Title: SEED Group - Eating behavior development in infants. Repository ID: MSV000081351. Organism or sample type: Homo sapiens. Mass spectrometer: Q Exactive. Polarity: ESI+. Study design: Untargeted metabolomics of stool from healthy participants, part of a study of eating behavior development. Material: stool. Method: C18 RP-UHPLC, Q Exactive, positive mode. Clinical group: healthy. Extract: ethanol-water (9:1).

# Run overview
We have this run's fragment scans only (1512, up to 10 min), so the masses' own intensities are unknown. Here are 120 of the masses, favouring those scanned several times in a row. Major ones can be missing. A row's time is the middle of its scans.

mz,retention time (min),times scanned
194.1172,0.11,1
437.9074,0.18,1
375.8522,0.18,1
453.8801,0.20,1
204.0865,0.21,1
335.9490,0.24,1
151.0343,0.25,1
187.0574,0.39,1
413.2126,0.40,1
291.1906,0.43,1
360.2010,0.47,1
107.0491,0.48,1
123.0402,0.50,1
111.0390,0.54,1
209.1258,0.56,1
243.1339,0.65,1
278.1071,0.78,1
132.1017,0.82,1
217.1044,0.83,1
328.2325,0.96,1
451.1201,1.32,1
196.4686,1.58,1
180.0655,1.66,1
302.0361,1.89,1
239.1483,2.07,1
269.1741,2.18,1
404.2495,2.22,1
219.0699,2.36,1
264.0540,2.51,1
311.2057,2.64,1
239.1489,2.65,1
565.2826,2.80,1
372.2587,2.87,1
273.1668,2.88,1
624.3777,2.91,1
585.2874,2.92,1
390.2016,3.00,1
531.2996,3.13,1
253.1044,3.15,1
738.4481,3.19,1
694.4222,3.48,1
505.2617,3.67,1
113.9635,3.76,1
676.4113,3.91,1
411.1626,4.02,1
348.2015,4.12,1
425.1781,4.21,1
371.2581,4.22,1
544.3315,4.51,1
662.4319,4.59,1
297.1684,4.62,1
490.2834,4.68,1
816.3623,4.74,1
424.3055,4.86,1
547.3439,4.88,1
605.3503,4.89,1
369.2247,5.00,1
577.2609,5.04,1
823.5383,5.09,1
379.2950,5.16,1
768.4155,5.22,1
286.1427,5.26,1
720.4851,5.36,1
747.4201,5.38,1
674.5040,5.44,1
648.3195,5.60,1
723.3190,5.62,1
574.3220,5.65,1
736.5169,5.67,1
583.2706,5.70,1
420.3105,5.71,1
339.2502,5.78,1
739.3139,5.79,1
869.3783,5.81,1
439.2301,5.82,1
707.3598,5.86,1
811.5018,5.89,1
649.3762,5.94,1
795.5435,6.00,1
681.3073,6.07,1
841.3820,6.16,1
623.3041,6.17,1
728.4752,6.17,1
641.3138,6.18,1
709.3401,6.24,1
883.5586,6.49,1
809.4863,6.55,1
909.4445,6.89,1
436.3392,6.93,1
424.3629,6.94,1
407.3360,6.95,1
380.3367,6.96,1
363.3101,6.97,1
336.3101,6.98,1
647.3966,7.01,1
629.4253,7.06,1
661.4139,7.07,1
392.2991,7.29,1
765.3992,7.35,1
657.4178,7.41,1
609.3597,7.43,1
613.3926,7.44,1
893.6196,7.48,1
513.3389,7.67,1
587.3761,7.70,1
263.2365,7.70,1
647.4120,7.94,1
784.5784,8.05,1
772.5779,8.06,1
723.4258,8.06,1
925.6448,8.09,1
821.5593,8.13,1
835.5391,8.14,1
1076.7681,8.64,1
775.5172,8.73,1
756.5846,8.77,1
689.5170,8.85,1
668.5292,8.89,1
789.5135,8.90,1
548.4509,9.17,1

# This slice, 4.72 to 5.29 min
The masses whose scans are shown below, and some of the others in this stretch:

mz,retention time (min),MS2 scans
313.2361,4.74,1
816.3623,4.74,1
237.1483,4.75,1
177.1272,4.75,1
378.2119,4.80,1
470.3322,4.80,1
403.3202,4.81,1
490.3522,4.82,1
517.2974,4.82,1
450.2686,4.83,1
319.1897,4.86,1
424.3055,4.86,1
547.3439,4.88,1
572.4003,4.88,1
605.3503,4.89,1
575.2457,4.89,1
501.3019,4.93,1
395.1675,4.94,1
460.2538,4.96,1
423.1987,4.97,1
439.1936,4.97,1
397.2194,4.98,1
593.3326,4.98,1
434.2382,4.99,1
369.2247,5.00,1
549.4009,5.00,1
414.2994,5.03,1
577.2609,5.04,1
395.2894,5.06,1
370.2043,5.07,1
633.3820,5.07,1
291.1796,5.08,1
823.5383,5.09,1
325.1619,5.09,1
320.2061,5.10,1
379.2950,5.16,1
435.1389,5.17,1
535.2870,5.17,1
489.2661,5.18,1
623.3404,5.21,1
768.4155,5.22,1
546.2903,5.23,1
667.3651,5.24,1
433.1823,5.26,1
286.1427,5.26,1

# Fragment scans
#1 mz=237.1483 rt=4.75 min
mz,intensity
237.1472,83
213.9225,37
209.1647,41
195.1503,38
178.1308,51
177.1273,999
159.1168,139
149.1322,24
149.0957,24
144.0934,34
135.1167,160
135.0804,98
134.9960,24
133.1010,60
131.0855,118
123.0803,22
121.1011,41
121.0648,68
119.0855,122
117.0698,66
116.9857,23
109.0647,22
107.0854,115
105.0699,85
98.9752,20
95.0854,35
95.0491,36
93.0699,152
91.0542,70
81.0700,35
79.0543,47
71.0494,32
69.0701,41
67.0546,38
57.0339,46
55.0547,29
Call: C14H21O3+; most likely C14H20O3 as [M+H]+. No structure assigned.
Peaks:
- 57.0339: C3H5O+
- 69.0701: C5H9+
- 79.0543: C6H7+
- 91.0542: C7H7+
- 93.0699: C7H9+
- 105.0699: C8H9+
- 107.0854: C8H11+
- 117.0698: C9H9+
- 119.0855: C9H11+
- 121.0648: C8H9O+
- 121.1011: C9H13+
- 131.0855: C10H11+
- 135.0804: C9H11O+
- 135.1167: C10H15+
- 159.1168: C12H15+ (C2H6O3 lost)
- 177.1273: C12H17O+ (C2H4O2 lost)
- 237.1472: precursor

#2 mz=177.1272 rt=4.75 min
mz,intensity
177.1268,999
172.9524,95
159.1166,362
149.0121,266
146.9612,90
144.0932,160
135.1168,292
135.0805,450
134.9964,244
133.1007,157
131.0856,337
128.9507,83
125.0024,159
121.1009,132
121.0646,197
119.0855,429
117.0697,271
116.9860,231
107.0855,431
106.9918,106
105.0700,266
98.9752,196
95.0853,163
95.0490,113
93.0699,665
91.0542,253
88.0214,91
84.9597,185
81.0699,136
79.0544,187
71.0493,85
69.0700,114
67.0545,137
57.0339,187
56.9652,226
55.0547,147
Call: The ion is C12H17O+.
Peaks:
- 55.0547: C4H7+
- 57.0339: C3H5O+
- 67.0545: C5H7+
- 69.0700: C5H9+
- 71.0493: C4H7O+
- 79.0544: C6H7+ (C6H10O lost)
- 81.0699: C6H9+ (C6H8O lost)
- 91.0542: C7H7+ (C5H10O lost)
- 93.0699: C7H9+ (C5H8O lost)
- 95.0490: C6H7O+ (C6H10 lost)
- 95.0853: C7H11+ (C5H6O lost)
- 105.0700: C8H9+ (C4H8O lost)
- 107.0855: C8H11+ (C4H6O lost)
- 117.0697: C9H9+ (C3H8O lost)
- 119.0855: C9H11+ (C3H6O lost)
- 121.0646: C8H9O+ (C4H8 lost)
- 121.1009: C9H13+ (C3H4O lost)
- 131.0856: C10H11+ (C2H6O lost)
- 135.0805: C9H11O+ (C3H6 lost)
- 135.1168: C10H15+ (C2H2O lost)
- 144.0932: C11H12+•
- 159.1166: C12H15+ (H2O lost)
- 177.1268: precursor

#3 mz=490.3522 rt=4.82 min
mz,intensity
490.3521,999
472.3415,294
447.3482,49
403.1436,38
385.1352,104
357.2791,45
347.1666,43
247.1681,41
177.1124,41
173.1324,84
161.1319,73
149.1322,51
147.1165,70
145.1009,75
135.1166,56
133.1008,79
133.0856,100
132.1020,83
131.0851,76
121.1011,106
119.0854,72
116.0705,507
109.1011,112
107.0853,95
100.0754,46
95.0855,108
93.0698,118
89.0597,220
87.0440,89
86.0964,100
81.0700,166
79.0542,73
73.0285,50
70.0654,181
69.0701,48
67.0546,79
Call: C29H47NO5, [M+H]+: CC(CCC(=O)O)C1CCC2C3C(O)CC4CC(N5CCCC5C(=O)O)CCC4(C)C3CCC12C or an isomer (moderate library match).
Peaks:
- 67.0546: C5H7+
- 70.0654: C4H8N+
- 79.0542: C6H7+
- 81.0700: C6H9+
- 93.0698: C7H9+
- 95.0855: C7H11+
- 107.0853: C8H11+
- 109.1011: C8H13+
- 116.0705: C5H10NO2+
- 119.0854: C9H11+
- 121.1011: C9H13+
- 131.0851: C10H11+
- 135.1166: C10H15+
- 145.1009: C11H13+
- 147.1165: C11H15+
- 149.1322: C11H17+
- 161.1319: C12H17+
- 173.1324: C13H17+
- 247.1681: C16H23O2+
- 357.2791: C24H37O2+
- 472.3415: C29H46NO4+ (H2O lost)
- 490.3521: precursor

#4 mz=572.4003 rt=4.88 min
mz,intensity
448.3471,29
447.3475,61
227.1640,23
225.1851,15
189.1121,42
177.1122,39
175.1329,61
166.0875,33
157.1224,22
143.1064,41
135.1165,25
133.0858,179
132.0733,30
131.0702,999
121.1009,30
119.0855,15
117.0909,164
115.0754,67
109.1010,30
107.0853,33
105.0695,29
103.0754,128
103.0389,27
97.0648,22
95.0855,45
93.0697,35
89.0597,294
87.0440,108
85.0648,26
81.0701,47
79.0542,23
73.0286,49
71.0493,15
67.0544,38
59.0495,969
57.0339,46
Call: C27H58NO11+; most likely C27H54O11 as [M+NH4]+. No structure assigned.
Peaks:
- 57.0339: C3H5O+
- 59.0495: C3H7O+
- 73.0286: C3H5O2+
- 81.0701: C6H9+
- 87.0440: C4H7O2+
- 89.0597: C4H9O2+
- 95.0855: C7H11+
- 103.0754: C5H11O2+
- 115.0754: C6H11O2+
- 117.0909: C6H13O2+
- 131.0702: C6H11O3+
- 143.1064: C8H15O2+
- 175.1329: C9H19O3+
- 189.1121: C9H17O4+
Possible structures for C27H54O11 [M+NH4]+ (probability):
- CC(O)COC(C)COC(C)COC(C)COC(C)COC(C)COC(C)COC(C)COC(C)C(=O)O (in silico), p=0.10
- CC(O)COC(C)COC(C)COC(C)C(=O)OC(C)COC(C)COC(C)COC(C)COC(C)CO, p=0.08
- CC(O)COC(C)COC(C)COC(C)COC(C)COC(C)COC(C)COC(C)COCCC(=O)O, p=0.07
- something else, p=0.75

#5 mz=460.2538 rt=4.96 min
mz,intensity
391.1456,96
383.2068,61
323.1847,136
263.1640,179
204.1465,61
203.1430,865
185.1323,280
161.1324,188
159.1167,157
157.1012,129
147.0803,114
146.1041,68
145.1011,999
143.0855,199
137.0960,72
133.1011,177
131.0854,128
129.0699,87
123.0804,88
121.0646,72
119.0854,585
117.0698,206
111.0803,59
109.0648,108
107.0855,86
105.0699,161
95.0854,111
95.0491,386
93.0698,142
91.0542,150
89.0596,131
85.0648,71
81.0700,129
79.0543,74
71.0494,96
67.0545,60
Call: C22H38NO9+; most likely C22H34O9 as [M+NH4]+. No structure assigned.
Peaks:
- 67.0545: C5H7+
- 71.0494: C4H7O+
- 79.0543: C6H7+
- 81.0700: C6H9+
- 85.0648: C5H9O+
- 89.0596: C4H9O2+
- 91.0542: C7H7+
- 93.0698: C7H9+
- 95.0491: C6H7O+
- 95.0854: C7H11+
- 105.0699: C8H9+
- 107.0855: C8H11+
- 109.0648: C7H9O+
- 111.0803: C7H11O+
- 117.0698: C9H9+
- 119.0854: C9H11+
- 121.0646: C8H9O+
- 123.0804: C8H11O+
- 129.0699: C10H9+
- 131.0854: C10H11+
- 137.0960: C9H13O+
- 143.0855: C11H11+
- 145.1011: C11H13+
- 147.0803: C10H11O+
- 157.1012: C12H13+
- 159.1167: C12H15+
- 161.1324: C12H17+
- 185.1323: C14H17+
- 203.1430: C14H19O+
- 263.1640: C16H23O3+
- 323.1847: C18H27O5+
- 383.2068: C20H31O7+ (C2H7NO2 lost)

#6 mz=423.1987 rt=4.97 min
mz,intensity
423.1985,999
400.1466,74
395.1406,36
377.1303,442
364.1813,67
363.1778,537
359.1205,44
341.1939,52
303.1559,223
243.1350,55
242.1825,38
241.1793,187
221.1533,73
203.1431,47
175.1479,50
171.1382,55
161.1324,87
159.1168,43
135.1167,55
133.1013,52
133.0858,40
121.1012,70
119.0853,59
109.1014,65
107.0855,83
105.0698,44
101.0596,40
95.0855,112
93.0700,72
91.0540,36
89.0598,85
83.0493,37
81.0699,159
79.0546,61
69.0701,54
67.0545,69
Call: C20H32NaO8+; most likely C20H32O8 as [M+Na]+. No structure assigned.
Peaks:
- 67.0545: C5H7+
- 69.0701: C5H9+
- 79.0546: C6H7+
- 81.0699: C6H9+
- 83.0493: C5H7O+
- 89.0598: C4H9O2+
- 91.0540: C7H7+
- 93.0700: C7H9+
- 95.0855: C7H11+
- 101.0596: C5H9O2+
- 105.0698: C8H9+
- 107.0855: C8H11+
- 109.1014: C8H13+
- 119.0853: C9H11+
- 121.1012: C9H13+
- 135.1167: C10H15+
- 159.1168: C12H15+
- 161.1324: C12H17+
- 171.1382: C10H19O2+
- 175.1479: C13H19+
- 203.1431: C14H19O+
- 221.1533: C14H21O2+
- 241.1793: C14H25O3+
- 243.1350: C14H20NaO2+
- 303.1559: C16H24NaO4+
- 363.1778: C18H28NaO6+ (C2H4O2 lost)
- 423.1985: precursor

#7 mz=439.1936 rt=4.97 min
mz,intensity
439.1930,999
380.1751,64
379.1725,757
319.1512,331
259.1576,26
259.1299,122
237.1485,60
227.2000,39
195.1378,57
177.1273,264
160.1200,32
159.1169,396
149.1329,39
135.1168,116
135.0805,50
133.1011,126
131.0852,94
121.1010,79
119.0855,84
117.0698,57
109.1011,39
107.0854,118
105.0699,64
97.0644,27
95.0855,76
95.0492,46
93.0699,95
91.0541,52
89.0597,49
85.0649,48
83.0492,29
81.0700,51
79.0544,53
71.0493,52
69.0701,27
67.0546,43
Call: C20H32NaO9+; most likely C20H32O9 as [M+Na]+. No structure assigned. Likely class: Carboxylic acids and derivatives.
Peaks:
- 67.0546: C5H7+
- 71.0493: C4H7O+
- 79.0544: C6H7+
- 81.0700: C6H9+
- 85.0649: C5H9O+
- 89.0597: C4H9O2+
- 91.0541: C7H7+
- 93.0699: C7H9+
- 95.0492: C6H7O+
- 95.0855: C7H11+
- 105.0699: C8H9+
- 107.0854: C8H11+
- 109.1011: C8H13+
- 117.0698: C9H9+
- 119.0855: C9H11+
- 121.1010: C9H13+
- 131.0852: C10H11+
- 135.0805: C9H11O+
- 135.1168: C10H15+
- 149.1329: C11H17+
- 159.1169: C12H15+
- 177.1273: C12H17O+
- 195.1378: C12H19O2+
- 227.2000: C14H27O2+
- 237.1485: C14H21O3+
- 259.1299: C14H20NaO3+
- 319.1512: C16H24NaO5+
- 379.1725: C18H28NaO7+ (C2H4O2 lost)
- 439.1930: precursor

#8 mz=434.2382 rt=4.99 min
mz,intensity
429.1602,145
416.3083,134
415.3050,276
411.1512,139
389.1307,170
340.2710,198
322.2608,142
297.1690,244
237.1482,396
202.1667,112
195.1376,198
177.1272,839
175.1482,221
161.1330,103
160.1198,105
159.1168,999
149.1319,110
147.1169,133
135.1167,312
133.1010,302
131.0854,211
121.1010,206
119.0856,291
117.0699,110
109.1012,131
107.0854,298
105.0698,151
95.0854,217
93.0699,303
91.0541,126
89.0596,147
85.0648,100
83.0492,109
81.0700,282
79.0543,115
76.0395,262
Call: Comes out with scan 7, and together they fit one molecule, C20H32O9, as [M+Na]+ there and [M+NH4]+ here. So this ion is probably C20H36NO9+.
Peaks:
- 79.0543: C6H7+
- 81.0700: C6H9+
- 83.0492: C5H7O+
- 85.0648: C5H9O+
- 89.0596: C4H9O2+
- 91.0541: C7H7+
- 93.0699: C7H9+
- 95.0854: C7H11+
- 105.0698: C8H9+
- 107.0854: C8H11+
- 109.1012: C8H13+
- 117.0699: C9H9+
- 119.0856: C9H11+
- 121.1010: C9H13+
- 131.0854: C10H11+
- 135.1167: C10H15+
- 147.1169: C11H15+
- 149.1319: C11H17+
- 159.1168: C12H15+
- 161.1330: C12H17+
- 175.1482: C13H19+
- 177.1272: C12H17O+
- 195.1376: C12H19O2+
- 237.1482: C14H21O3+
- 297.1690: C16H25O5+

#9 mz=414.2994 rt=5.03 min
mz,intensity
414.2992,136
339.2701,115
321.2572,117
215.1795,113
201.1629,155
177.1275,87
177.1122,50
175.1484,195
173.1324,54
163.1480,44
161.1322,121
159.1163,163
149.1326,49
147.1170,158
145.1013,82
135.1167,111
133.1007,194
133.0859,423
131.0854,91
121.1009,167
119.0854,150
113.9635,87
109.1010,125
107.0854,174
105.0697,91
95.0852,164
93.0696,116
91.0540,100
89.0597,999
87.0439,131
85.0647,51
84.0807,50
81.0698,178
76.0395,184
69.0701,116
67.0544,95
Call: The ion is C26H40NO3+. Likely class: Steroids and steroid derivatives.
Peaks:
- 67.0544: C5H7+
- 69.0701: C5H9+
- 76.0395: C2H6NO2+
- 81.0698: C6H9+
- 84.0807: C5H10N+
- 85.0647: C5H9O+
- 87.0439: C4H7O2+
- 91.0540: C7H7+
- 93.0696: C7H9+
- 95.0852: C7H11+
- 105.0697: C8H9+
- 107.0854: C8H11+
- 109.1010: C8H13+
- 119.0854: C9H11+
- 121.1009: C9H13+
- 131.0854: C10H11+
- 135.1167: C10H15+
- 145.1013: C11H13+
- 147.1170: C11H15+
- 149.1326: C11H17+
- 159.1163: C12H15+
- 161.1322: C12H17+
- 163.1480: C12H19+
- 173.1324: C13H17+
- 175.1484: C13H19+
- 177.1275: C12H17O+
- 201.1629: C15H21+
- 215.1795: C16H23+
- 321.2572: C24H33+ (C2H7NO3 lost)
- 414.2992: precursor

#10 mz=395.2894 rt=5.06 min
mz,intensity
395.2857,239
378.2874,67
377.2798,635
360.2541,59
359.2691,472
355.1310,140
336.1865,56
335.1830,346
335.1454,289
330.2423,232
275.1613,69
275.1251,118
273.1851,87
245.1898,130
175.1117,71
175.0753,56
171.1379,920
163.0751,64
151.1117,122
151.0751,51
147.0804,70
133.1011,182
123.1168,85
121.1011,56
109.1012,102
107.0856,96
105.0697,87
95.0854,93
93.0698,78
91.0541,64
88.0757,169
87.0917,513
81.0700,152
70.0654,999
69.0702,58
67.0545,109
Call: C22H39N2O4+; most likely C22H38N2O4 as [M+H]+. No structure assigned.
Peaks:
- 67.0545: C5H7+
- 69.0702: C5H9+
- 70.0654: C4H8N+
- 81.0700: C6H9+
- 87.0917: C4H11N2+
- 88.0757: C4H10NO+
- 91.0541: C7H7+
- 93.0698: C7H9+
- 95.0854: C7H11+
- 105.0697: C8H9+
- 107.0856: C8H11+
- 109.1012: C8H13+
- 121.1011: C9H13+
- 123.1168: C9H15+
- 147.0804: C10H11O+
- 151.0751: C9H11O2+
- 151.1117: C10H15O+
- 163.0751: C10H11O2+
- 171.1379: C10H19O2+
- 175.0753: C11H11O2+
- 175.1117: C12H15O+
- 245.1898: C17H25O+
- 330.2423: C21H32NO2+
- 359.2691: C22H35N2O2+ (2 H2O lost)
- 360.2541: C22H34NO3+ (H2O + NH3 lost)
- 377.2798: C22H37N2O3+ (H2O lost)
- 395.2857: precursor

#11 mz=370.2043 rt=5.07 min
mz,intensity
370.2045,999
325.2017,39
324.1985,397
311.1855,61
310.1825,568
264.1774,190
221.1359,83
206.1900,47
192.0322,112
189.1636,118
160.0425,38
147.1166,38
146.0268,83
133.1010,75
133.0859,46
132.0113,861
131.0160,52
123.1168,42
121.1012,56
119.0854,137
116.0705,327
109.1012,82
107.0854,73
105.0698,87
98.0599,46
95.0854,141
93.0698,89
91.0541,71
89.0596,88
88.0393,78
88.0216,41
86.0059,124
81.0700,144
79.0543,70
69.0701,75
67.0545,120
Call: C19H32NO4S+; most likely C19H31NO4S as [M+H]+. No structure assigned. Likely class: Carboxylic acids and derivatives.
Peaks:
- 67.0545: C5H7+
- 69.0701: C5H9+
- 79.0543: C6H7+
- 81.0700: C6H9+
- 86.0059: C3H4NS+
- 88.0216: C3H6NS+
- 88.0393: C3H6NO2+
- 91.0541: C7H7+
- 93.0698: C7H9+
- 95.0854: C7H11+
- 98.0599: C5H8NO+
- 105.0698: C8H9+
- 107.0854: C8H11+
- 109.1012: C8H13+
- 116.0705: C5H10NO2+
- 119.0854: C9H11+
- 121.1012: C9H13+
- 123.1168: C9H15+
- 131.0160: C5H7O2S+
- 132.0113: C4H6NO2S+
- 146.0268: C5H8NO2S+
- 147.1166: C11H15+
- 160.0425: C6H10NO2S+
- 189.1636: C14H21+
- 192.0322: C6H10NO4S+
- 206.1900: C14H24N+
- 264.1774: C16H26NS+
- 310.1825: C17H28NO2S+ (C2H4O2 lost)
- 324.1985: C18H30NO2S+ (CH2O2 lost)
- 370.2045: precursor

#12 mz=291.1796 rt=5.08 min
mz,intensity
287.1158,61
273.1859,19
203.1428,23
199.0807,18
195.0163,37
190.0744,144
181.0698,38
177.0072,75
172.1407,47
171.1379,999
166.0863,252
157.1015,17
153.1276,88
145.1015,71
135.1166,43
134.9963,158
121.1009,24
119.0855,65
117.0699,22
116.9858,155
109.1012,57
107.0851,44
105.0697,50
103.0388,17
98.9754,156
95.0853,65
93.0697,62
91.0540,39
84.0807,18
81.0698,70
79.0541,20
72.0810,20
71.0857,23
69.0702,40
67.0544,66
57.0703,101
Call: Ion formula probably C14H27O6+. This ion alone may not settle the call.
Peaks:
- 57.0703: C4H9+
- 67.0544: C5H7+
- 69.0702: C5H9+
- 81.0698: C6H9+
- 93.0697: C7H9+
- 95.0853: C7H11+
- 105.0697: C8H9+
- 107.0851: C8H11+
- 109.1012: C8H13+
- 119.0855: C9H11+
- 135.1166: C10H15+
- 145.1015: C11H13+
- 153.1276: C10H17O+
- 171.1379: C10H19O2+

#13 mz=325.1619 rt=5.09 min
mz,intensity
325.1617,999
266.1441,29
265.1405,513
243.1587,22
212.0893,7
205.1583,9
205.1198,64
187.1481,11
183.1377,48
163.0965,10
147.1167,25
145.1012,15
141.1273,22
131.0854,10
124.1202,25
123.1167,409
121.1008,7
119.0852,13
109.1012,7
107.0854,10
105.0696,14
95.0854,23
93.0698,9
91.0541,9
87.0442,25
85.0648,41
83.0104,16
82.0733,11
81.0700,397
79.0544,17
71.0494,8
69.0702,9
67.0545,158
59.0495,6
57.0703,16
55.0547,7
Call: C15H26NaO6+; most likely C15H26O6 as [M+Na]+. No structure assigned. Likely class: Carboxylic acids and derivatives.
Peaks:
- 67.0545: C5H7+
- 81.0700: C6H9+
- 85.0648: C5H9O+
- 87.0442: C4H7O2+
- 95.0854: C7H11+
- 123.1167: C9H15+
- 141.1273: C9H17O+
- 147.1167: C11H15+
- 183.1377: C11H19O2+
- 205.1198: C11H18NaO2+
- 243.1587: C13H23O4+ (C2H3NaO2 lost)
- 265.1405: C13H22NaO4+ (C2H4O2 lost)
- 325.1617: precursor
Possible structures for C15H26O6 [M+Na]+ (probability):
- (3,6-diacetyloxy-2,4-dimethylheptyl) acetate, CC(=O)OCC(C)C(OC(C)=O)C(C)CC(C)OC(C)=O, p=0.05
- [(3R,4S,6R)-4,6-diacetyloxy-7-methyloctan-3-yl] acetate, CCC(OC(C)=O)C(CC(OC(C)=O)C(C)C)OC(C)=O, p=0.04
- CCCCCC(OC(C)=O)C(CCOC(C)=O)OC(C)=O (in silico), p=0.03
- something else, p=0.88

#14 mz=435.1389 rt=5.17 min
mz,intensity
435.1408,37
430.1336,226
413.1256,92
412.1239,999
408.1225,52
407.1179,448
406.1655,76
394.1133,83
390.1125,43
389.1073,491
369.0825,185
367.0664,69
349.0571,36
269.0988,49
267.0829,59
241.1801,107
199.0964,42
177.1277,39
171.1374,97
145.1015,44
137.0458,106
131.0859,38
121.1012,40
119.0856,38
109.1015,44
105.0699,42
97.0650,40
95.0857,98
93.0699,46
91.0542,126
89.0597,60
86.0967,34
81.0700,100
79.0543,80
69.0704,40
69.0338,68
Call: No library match. No formula scored well. Low-mass fragments fit 95.0857 C7H11+, 91.0542 C7H7+, 89.0597 C4H9O2+, 81.0700 C6H9+, 79.0543 C6H7+, 69.0338 C4H5O+.

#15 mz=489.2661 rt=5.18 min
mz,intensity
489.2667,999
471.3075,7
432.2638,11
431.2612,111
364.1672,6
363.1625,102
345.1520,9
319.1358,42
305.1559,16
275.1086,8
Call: C22H42NaO10+; most likely C22H42O10 as [M+Na]+. No structure assigned. Likely class: Carboxylic acids and derivatives.
Peaks:
- 275.1086: C10H20NaO7+
- 305.1559: C12H26NaO7+
- 319.1358: C12H24NaO8+
- 345.1520: C14H26NaO8+
- 363.1625: C14H28NaO9+
- 431.2612: C20H40NaO8+ (C2H2O2 lost)
- 489.2667: precursor
Possible structures for C22H42O10 [M+Na]+ (probability):
- CCCCCCCC(=O)OCCOCCOCCOCCOCCOCCOCC(=O)O, p=0.43
- CCCCC(CC)C(=O)OCCOCCOCCOCCOCCOCCOCC(=O)O, p=0.28
- something else, p=0.29

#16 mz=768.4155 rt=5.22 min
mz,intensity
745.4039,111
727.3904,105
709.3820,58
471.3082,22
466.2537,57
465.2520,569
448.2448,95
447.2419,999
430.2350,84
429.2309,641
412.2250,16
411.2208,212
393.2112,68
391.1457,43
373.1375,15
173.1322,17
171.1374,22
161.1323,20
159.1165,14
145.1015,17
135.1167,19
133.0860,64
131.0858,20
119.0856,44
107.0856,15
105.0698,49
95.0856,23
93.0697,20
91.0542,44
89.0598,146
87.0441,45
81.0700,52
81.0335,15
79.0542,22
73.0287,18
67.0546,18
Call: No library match. No formula scored well. Low-mass fragments fit 89.0598 C4H9O2+, 81.0700 C6H9+.

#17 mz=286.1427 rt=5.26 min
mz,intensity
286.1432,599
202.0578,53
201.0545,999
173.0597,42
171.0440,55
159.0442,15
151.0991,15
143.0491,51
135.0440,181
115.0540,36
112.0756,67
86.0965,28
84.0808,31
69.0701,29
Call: [M+H]+ of Piperine (C17H19NO3); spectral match. O=C(C=CC=Cc1ccc2c(c1)OCO2)N1CCCCC1. Compound class: Alkaloids and derivatives.
Peaks:
- 69.0701: C5H9+
- 84.0808: C5H10N+ tetrahydropyridinium (piperidine type)
- 86.0965: C5H12N+
- 112.0756: C6H10NO+
- 115.0540: C9H7+
- 135.0440: C8H7O2+
- 143.0491: C10H7O+
- 159.0442: C10H7O2+
- 171.0440: C11H7O2+
- 173.0597: C11H9O2+
- 201.0545: C12H9O3+ (C5H11N lost)
- 286.1432: precursor

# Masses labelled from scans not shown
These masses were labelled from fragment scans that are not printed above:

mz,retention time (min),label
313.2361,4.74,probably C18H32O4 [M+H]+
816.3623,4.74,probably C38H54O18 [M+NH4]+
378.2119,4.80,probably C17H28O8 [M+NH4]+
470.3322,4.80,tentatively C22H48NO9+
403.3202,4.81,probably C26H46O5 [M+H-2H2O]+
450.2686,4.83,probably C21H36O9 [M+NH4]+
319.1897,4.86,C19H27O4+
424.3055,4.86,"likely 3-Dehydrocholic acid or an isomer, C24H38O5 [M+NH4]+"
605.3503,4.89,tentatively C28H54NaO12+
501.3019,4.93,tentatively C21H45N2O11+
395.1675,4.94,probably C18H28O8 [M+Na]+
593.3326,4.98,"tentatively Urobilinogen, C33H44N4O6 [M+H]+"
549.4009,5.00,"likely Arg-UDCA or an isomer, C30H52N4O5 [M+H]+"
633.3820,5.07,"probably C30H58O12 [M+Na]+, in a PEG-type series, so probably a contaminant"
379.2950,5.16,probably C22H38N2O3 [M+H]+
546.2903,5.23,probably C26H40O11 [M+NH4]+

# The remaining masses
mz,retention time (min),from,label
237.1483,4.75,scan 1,probably C14H20O3 [M+H]+
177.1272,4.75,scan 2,C12H17O+
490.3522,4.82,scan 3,"tentatively CC(CCC(=O)O)C1CCC2C3C(O)CC4CC(N5CCCC5C(=O)O)CCC4(C)C3CCC12C or an isomer, C29H47NO5 [M+H]+"
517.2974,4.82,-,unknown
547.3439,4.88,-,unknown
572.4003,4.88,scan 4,probably C27H54O11 [M+NH4]+
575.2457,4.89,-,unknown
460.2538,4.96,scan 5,probably C22H34O9 [M+NH4]+
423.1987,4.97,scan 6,probably C20H32O8 [M+Na]+
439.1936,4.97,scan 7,probably C20H32O9 [M+Na]+
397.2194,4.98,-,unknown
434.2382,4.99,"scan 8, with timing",probably [M+NH4]+ of the molecule that gives 439.1936 (C20H32O9)
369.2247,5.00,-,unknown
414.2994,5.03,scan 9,C26H40NO3+
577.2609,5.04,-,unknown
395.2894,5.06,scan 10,probably C22H38N2O4 [M+H]+
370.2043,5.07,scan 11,probably C19H31NO4S [M+H]+
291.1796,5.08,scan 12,tentatively C14H27O6+
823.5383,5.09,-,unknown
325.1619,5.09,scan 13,probably C15H26O6 [M+Na]+
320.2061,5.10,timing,probably [M+NH4]+ of the molecule that gives 325.1619 (C15H26O6)
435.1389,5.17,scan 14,unknown
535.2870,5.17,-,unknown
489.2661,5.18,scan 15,probably C22H42O10 [M+Na]+
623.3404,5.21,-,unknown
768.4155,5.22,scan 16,unknown
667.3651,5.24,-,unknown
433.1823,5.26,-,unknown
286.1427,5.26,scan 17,"putatively Piperine, C17H19NO3 [M+H]+"

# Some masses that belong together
- At 4.97 min, 2 masses probably come from one molecule, C20H32O9: 439.1936 [M+Na]+ and 434.2382 [M+NH4]+.
- At 5.09 min, 2 masses probably come from one molecule, C15H26O6: 325.1619 [M+Na]+ and 320.2061 [M+NH4]+.